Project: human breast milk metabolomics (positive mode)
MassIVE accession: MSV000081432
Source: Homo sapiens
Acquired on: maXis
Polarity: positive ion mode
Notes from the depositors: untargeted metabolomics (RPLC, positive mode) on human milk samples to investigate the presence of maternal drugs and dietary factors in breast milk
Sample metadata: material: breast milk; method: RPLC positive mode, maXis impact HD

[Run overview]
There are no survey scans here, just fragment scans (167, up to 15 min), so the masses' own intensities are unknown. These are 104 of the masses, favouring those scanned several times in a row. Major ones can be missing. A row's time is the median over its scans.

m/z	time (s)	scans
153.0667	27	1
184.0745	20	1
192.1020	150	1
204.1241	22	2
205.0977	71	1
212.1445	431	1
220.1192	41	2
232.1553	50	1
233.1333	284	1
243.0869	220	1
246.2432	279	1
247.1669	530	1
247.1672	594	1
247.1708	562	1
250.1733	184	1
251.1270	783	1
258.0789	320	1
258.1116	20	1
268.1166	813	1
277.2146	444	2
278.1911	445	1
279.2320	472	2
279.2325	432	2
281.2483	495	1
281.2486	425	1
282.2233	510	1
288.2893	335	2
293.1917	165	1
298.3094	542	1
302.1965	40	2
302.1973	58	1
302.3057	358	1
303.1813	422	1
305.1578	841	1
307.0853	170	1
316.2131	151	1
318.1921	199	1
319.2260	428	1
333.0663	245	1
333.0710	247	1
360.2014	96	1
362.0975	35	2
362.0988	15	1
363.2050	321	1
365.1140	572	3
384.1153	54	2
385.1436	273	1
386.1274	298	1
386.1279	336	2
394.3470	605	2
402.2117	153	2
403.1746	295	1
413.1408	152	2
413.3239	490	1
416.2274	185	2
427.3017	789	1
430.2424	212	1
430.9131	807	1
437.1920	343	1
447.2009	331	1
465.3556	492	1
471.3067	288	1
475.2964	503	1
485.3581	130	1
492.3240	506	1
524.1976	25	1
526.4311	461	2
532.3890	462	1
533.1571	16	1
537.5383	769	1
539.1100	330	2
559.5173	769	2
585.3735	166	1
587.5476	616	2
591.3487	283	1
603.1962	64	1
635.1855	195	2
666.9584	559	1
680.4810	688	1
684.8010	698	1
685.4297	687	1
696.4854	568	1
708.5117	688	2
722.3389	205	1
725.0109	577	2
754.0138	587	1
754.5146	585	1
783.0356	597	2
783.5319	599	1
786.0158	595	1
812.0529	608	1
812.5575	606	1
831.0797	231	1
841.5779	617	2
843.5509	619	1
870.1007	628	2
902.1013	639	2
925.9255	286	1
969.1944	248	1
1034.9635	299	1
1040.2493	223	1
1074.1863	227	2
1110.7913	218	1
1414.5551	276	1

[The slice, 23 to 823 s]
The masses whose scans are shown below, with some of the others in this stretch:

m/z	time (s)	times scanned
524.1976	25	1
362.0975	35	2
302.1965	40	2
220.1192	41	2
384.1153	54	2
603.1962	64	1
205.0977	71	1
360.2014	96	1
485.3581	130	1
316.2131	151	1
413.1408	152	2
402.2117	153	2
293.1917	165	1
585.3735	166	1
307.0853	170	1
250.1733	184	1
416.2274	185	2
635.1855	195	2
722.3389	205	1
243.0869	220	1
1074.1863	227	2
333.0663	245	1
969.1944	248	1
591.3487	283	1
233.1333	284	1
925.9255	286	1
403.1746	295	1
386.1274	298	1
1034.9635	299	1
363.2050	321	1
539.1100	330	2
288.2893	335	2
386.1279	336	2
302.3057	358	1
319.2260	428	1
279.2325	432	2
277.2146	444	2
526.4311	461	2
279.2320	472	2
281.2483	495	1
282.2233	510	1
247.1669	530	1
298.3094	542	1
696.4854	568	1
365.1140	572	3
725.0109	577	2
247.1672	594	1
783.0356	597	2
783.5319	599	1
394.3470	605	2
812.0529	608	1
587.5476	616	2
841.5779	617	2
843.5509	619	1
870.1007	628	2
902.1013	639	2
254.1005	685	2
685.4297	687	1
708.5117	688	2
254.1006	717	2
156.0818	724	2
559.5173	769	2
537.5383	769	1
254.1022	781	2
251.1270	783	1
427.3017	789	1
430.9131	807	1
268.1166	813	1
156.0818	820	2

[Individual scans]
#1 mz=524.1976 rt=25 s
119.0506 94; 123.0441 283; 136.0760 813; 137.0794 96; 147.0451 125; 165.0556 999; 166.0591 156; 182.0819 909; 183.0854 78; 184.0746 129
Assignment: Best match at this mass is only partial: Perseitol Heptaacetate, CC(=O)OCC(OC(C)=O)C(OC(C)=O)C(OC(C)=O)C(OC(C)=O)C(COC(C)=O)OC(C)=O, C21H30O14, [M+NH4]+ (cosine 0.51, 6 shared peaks).

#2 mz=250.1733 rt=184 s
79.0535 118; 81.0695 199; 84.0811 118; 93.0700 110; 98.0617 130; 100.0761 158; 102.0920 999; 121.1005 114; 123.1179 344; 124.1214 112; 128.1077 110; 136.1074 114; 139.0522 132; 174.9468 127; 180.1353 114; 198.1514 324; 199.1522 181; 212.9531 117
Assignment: No confident match or formula.

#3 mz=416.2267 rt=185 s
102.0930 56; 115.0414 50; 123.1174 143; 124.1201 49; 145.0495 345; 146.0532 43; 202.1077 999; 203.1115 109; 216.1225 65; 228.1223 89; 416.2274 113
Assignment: Likely formula C20H33NO8 ([M+H]+, ion C20H34NO8+).
Peaks: 416.2274 = C20H34NO8+ precursor; 228.1223 = C11H18NO4+; 216.1225 = C10H18NO4+; 202.1077 = C9H16NO4+; 145.0495 = C6H9O4+; 123.1174 = C9H15+; 102.0930 = C5H12NO+
Chance of each structure for C20H33NO8 [M+H]+: COC(=O)CCC(=O)OC1CC(C)(C)N(CCOC(=O)CCC(=O)O)C(C)(C)C1 (in silico), p=0.18; not listed, p=0.82

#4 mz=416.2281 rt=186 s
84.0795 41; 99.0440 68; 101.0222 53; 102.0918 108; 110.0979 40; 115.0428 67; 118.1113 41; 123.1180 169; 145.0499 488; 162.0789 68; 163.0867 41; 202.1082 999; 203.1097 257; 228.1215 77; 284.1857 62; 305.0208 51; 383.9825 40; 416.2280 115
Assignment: Likely formula C20H33NO8 ([M+H]+, ion C20H34NO8+).
Peaks: 416.2280 = C20H34NO8+ precursor; 284.1857 = C15H26NO4+; 228.1215 = C11H18NO4+; 202.1082 = C9H16NO4+; 145.0499 = C6H9O4+; 123.1180 = C9H15+; 110.0979 = C7H12N+; 102.0918 = C5H12NO+; 101.0222 = C4H5O3+; 99.0440 = C5H7O2+; 84.0795 = C5H10N+
Chance of each structure for C20H33NO8 [M+H]+: COC(=O)CCC(=O)OC1CC(C)(C)N(CCOC(=O)CCC(=O)O)C(C)(C)C1 (in silico), p=0.18; not listed, p=0.82

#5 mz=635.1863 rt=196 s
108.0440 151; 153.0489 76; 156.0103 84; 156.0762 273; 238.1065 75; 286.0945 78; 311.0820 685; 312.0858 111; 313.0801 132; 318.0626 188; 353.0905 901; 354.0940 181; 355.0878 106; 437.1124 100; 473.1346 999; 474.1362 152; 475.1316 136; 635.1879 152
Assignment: [M+H]+ of C24H34N4O14S; probably COc1cc(NS(=O)(=O)c2ccc(NC3OC(CO)C(OC4OC(CO)C(O)C(O)C4O)C(O)C3O)cc2)nc(OC)n1 or a near isomer.
Peaks: 635.1879 = C24H35N4O14S+ precursor; 473.1346 = C18H25N4O9S+; 156.0762 = C6H10N3O2+; 153.0489 = C7H9N2S+; 108.0440 = C6H6NO+

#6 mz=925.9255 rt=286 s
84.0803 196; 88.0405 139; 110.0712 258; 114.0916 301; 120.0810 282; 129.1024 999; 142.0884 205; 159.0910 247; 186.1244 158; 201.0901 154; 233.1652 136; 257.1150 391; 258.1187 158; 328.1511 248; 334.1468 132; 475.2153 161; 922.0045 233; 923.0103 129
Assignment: By mass alone: 88.0405 C3H6NO2+, 84.0803 C5H10N+.

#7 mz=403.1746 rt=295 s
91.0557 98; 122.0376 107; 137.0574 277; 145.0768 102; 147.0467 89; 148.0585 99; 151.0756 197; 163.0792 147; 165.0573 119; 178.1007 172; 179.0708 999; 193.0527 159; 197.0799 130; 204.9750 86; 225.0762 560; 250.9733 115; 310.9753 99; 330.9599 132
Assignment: Best ion formula, uncertain: C22H27O7+.
Peaks: 225.0762 = C11H13O5+; 197.0799 = C10H13O4+; 179.0708 = C10H11O3+; 151.0756 = C9H11O2+; 91.0557 = C7H7+

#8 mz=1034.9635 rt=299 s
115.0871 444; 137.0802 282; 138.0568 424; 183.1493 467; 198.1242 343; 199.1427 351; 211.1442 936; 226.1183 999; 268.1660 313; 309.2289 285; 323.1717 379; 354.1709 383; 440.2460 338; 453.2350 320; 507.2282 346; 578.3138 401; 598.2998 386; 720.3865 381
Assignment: By mass alone: 115.0871 C5H11N2O+.

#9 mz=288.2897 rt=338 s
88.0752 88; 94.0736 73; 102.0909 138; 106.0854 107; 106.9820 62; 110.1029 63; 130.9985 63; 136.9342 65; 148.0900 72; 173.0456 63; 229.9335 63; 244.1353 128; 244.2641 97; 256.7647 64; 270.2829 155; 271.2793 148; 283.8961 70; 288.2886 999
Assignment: Best ion formula, uncertain: C17H38NO2+.

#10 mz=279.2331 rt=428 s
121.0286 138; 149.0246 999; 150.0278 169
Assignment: Best ion formula, uncertain: C18H31O2+. This scan alone may not settle the call. Much of the strong signal is not assigned to this ion.

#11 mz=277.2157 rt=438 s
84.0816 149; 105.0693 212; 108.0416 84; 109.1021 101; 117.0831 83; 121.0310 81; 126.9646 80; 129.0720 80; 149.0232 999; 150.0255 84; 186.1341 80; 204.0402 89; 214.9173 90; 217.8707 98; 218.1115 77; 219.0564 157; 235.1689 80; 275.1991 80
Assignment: By mass alone: 109.1021 C8H13+, 84.0816 C5H10N+.

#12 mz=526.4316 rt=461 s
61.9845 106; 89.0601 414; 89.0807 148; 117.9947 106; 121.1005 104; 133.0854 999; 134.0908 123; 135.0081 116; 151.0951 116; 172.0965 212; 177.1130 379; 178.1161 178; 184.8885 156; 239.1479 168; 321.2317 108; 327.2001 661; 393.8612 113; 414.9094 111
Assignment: Ion formula C27H60NO8+; adduct and structure open. Class: Organooxygen compounds. This scan alone may not settle the call.
Peaks: 327.2001 = C14H31O8+; 239.1479 = C10H23O6+; 172.0965 = C8H14NO3+; 121.1005 = C9H13+

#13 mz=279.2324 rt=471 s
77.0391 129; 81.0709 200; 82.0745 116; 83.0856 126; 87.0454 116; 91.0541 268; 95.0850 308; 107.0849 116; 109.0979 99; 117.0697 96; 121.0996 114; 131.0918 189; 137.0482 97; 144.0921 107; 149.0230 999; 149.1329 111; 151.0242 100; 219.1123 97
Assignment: Best ion formula, uncertain: C18H31O2+. Much of the strong signal is not assigned to this ion.

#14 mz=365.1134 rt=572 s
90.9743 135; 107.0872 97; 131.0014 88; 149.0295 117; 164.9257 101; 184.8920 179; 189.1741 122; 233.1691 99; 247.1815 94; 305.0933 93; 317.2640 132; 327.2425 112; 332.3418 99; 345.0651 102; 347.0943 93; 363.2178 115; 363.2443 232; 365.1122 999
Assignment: Precursor loses C2H4O2 to 305.0933. By mass alone: 107.0872 C8H11+.

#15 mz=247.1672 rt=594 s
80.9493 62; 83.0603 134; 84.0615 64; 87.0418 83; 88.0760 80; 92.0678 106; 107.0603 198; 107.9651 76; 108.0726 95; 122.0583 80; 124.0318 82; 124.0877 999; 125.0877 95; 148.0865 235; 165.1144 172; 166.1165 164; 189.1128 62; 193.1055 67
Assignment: Best ion formula, uncertain: C12H19N6+.
Peaks: 189.1128 = C10H13N4+; 165.1144 = C8H13N4+; 148.0865 = C8H10N3+; 124.0877 = C6H10N3+; 107.0603 = C6H7N2+; 83.0603 = C4H7N2+

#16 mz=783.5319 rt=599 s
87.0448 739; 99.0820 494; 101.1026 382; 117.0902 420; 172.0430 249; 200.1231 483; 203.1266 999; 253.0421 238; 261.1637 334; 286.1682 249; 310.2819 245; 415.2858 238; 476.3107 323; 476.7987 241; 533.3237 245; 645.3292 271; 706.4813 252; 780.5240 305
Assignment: By mass alone: 99.0820 C6H11O+, 87.0448 C4H7O2+.

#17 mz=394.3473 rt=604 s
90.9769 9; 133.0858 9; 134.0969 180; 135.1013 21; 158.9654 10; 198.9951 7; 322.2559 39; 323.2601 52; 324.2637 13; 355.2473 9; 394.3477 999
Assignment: Likely formula C28H43N ([M+H]+, ion C28H44N+). This scan alone may not settle the call.
Peaks: 394.3477 = C28H44N+ precursor; 322.2559 = C23H32N+; 134.0969 = C9H12N+

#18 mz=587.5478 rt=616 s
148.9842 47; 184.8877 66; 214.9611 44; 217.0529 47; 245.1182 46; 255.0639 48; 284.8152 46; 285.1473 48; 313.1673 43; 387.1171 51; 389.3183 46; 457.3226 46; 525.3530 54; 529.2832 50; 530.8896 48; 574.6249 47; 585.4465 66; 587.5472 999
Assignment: Ion formula C36H72N2NaO2+; adduct and structure open. This ion alone may not settle the call.

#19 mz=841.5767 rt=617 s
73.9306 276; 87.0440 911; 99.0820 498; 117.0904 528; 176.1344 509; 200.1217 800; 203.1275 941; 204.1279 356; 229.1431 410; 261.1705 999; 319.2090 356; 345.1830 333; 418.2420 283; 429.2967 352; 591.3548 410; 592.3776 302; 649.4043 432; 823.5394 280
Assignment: By mass alone: 99.0820 C6H11O+, 87.0440 C4H7O2+.

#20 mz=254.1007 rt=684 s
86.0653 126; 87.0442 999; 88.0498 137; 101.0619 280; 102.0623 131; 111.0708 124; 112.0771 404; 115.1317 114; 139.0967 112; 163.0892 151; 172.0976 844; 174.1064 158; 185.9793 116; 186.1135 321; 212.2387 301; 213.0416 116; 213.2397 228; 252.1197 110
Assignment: Likely formula C10H17NO5 ([M+Na]+, ion C10H17NNaO5+). Class: Carboxylic acids and derivatives. This scan alone may not settle the call.
Peaks: 186.1135 = C9H16NO3+; 172.0976 = C8H14NO3+; 112.0771 = C6H10NO+; 87.0442 = C4H7O2+
Chance of each structure for C10H17NO5 [M+Na]+: 2-[acetyl(2-acetyloxyethyl)amino]ethyl acetate, CC(=O)OCCN(CCOC(C)=O)C(C)=O, p=0.37; not listed, p=0.63

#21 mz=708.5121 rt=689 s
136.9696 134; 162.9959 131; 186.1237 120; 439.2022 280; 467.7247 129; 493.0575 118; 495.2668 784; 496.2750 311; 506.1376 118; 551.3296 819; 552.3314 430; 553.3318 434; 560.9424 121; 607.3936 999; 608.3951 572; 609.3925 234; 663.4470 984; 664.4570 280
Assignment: Formula candidates: C37H76NO7P2+ 0.12.

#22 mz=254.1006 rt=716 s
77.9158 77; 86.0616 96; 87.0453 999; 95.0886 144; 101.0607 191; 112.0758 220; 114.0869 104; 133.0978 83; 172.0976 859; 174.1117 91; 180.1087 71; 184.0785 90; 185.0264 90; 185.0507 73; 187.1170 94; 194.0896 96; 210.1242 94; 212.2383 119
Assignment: Likely formula C10H17NO5 ([M+Na]+, ion C10H17NNaO5+). This scan alone may not settle the call.
Peaks: 174.1117 = C8H16NO3+; 172.0976 = C8H14NO3+; 112.0758 = C6H10NO+; 101.0607 = C5H9O2+; 87.0453 = C4H7O2+; 86.0616 = C4H8NO+
Chance of each structure for C10H17NO5 [M+Na]+: 2-[acetyl(2-acetyloxyethyl)amino]ethyl acetate, CC(=O)OCCN(CCOC(C)=O)C(C)=O, p=0.37; not listed, p=0.63

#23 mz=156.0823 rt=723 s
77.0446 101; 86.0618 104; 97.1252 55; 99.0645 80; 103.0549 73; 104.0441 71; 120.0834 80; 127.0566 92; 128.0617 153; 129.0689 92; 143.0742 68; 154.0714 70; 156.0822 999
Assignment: Tentatively 4-phenylpyridine, c1ccc(-c2ccncc2)cc1 (C11H9N, [M+H]+).

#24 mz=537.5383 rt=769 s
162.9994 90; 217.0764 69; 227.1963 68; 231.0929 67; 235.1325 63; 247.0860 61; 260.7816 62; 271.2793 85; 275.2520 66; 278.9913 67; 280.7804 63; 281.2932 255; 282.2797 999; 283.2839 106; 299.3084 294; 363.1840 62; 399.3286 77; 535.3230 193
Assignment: Best ion formula, uncertain: C34H69N2O2+.
Peaks: 299.3084 = C18H39N2O+; 282.2797 = C18H36NO+; 281.2932 = C18H37N2+
Chance of each structure for C34H68N2O2 [M+H]+: N-[2-(hexadecanoylamino)ethyl]hexadecanamide, CCCCCCCCCCCCCCCC(=O)NCCNC(=O)CCCCCCCCCCCCCCC, p=0.39; not listed, p=0.61

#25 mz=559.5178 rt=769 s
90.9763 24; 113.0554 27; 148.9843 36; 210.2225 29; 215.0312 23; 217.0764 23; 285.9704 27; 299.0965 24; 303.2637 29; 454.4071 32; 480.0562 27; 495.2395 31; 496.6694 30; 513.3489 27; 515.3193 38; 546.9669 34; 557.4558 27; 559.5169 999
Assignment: Best ion formula, uncertain: C34H68N2NaO2+. This ion alone may not settle the call.

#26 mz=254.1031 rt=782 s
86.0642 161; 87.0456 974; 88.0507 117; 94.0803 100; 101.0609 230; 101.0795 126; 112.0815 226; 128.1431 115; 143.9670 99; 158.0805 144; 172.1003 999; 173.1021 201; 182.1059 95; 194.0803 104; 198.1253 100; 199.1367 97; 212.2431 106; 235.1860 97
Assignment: Best ion formula, uncertain: C10H17NNaO5+. This scan alone may not settle the call.

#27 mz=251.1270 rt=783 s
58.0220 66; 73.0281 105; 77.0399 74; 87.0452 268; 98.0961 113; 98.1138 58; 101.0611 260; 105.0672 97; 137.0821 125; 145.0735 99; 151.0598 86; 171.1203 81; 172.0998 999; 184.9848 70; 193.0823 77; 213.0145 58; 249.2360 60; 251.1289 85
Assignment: By mass alone: 98.0961 C6H12N+, 87.0452 C4H7O2+, 73.0281 C3H5O2+.

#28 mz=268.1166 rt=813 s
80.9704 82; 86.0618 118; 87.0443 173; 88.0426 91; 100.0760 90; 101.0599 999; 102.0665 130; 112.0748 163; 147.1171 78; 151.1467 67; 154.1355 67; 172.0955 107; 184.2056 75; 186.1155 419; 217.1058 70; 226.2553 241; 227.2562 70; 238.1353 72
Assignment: By mass alone: 87.0443 C4H7O2+, 86.0618 C4H8NO+.

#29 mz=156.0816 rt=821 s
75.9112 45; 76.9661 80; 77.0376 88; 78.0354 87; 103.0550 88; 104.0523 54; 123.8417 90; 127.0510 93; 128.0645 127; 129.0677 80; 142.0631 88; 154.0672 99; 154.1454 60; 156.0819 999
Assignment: Likely formula C11H9N ([M+H]+, ion C11H10N+).

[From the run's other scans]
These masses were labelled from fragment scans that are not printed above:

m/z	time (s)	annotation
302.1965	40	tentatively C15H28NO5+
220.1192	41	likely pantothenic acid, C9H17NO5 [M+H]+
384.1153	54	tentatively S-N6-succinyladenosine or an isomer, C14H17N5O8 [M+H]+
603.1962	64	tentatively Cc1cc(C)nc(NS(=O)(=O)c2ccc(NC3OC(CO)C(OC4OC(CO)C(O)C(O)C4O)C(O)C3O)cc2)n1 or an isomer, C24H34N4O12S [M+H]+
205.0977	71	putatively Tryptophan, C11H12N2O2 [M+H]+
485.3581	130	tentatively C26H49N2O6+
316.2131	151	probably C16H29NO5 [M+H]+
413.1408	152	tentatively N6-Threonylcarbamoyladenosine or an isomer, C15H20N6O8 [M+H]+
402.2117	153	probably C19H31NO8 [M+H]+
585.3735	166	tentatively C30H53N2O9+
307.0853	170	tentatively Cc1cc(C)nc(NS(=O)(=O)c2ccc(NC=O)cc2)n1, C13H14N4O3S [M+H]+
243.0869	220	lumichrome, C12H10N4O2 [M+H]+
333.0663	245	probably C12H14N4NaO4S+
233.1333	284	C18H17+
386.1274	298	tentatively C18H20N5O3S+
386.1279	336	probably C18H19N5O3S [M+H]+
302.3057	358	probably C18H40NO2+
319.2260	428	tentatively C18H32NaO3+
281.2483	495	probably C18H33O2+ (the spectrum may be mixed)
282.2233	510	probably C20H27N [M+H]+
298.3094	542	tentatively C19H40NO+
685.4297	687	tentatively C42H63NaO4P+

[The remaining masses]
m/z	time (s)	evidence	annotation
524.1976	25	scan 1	unknown
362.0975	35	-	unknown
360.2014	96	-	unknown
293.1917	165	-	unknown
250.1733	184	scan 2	unknown
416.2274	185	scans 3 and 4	probably C20H33NO8 [M+H]+
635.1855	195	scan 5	likely COc1cc(NS(=O)(=O)c2ccc(NC3OC(CO)C(OC4OC(CO)C(O)C(O)C4O)C(O)C3O)cc2)nc(OC)n1 or an isomer, C24H34N4O14S [M+H]+
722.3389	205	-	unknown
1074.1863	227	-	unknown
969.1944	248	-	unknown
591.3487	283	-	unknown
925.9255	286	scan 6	unknown
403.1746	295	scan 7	tentatively C22H27O7+
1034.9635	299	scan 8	unknown
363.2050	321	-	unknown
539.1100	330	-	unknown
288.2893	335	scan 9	tentatively C17H38NO2+
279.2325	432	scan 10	tentatively C18H31O2+ (the spectrum may be mixed)
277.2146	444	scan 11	unknown
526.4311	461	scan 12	probably C27H60NO8+
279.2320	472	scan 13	tentatively C18H31O2+ (the spectrum may be mixed)
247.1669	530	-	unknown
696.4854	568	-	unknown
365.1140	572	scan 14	unknown
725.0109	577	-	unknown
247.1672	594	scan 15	tentatively C12H19N6+
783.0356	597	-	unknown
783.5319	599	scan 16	unknown
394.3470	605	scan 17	probably C28H43N [M+H]+
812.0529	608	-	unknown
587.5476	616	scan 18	probably C36H72N2NaO2+
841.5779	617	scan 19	unknown
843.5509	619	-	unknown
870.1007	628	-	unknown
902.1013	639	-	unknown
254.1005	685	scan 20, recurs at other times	probably C10H17NO5 [M+Na]+ (perhaps background, or a peak's tail)
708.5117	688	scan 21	unknown
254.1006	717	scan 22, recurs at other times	probably C10H17NO5 [M+Na]+ (perhaps background, or a peak's tail)
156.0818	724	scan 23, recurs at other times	tentatively 4-phenylpyridine, C11H9N [M+H]+ (perhaps background, or a peak's tail)
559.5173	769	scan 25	tentatively C34H68N2NaO2+
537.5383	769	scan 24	tentatively C34H69N2O2+
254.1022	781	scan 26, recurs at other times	tentatively C10H17NNaO5+ (perhaps background, or a peak's tail)
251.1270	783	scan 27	unknown
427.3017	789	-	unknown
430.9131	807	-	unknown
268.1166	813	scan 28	unknown
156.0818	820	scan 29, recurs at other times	probably C11H9N [M+H]+ (perhaps background, or a peak's tail)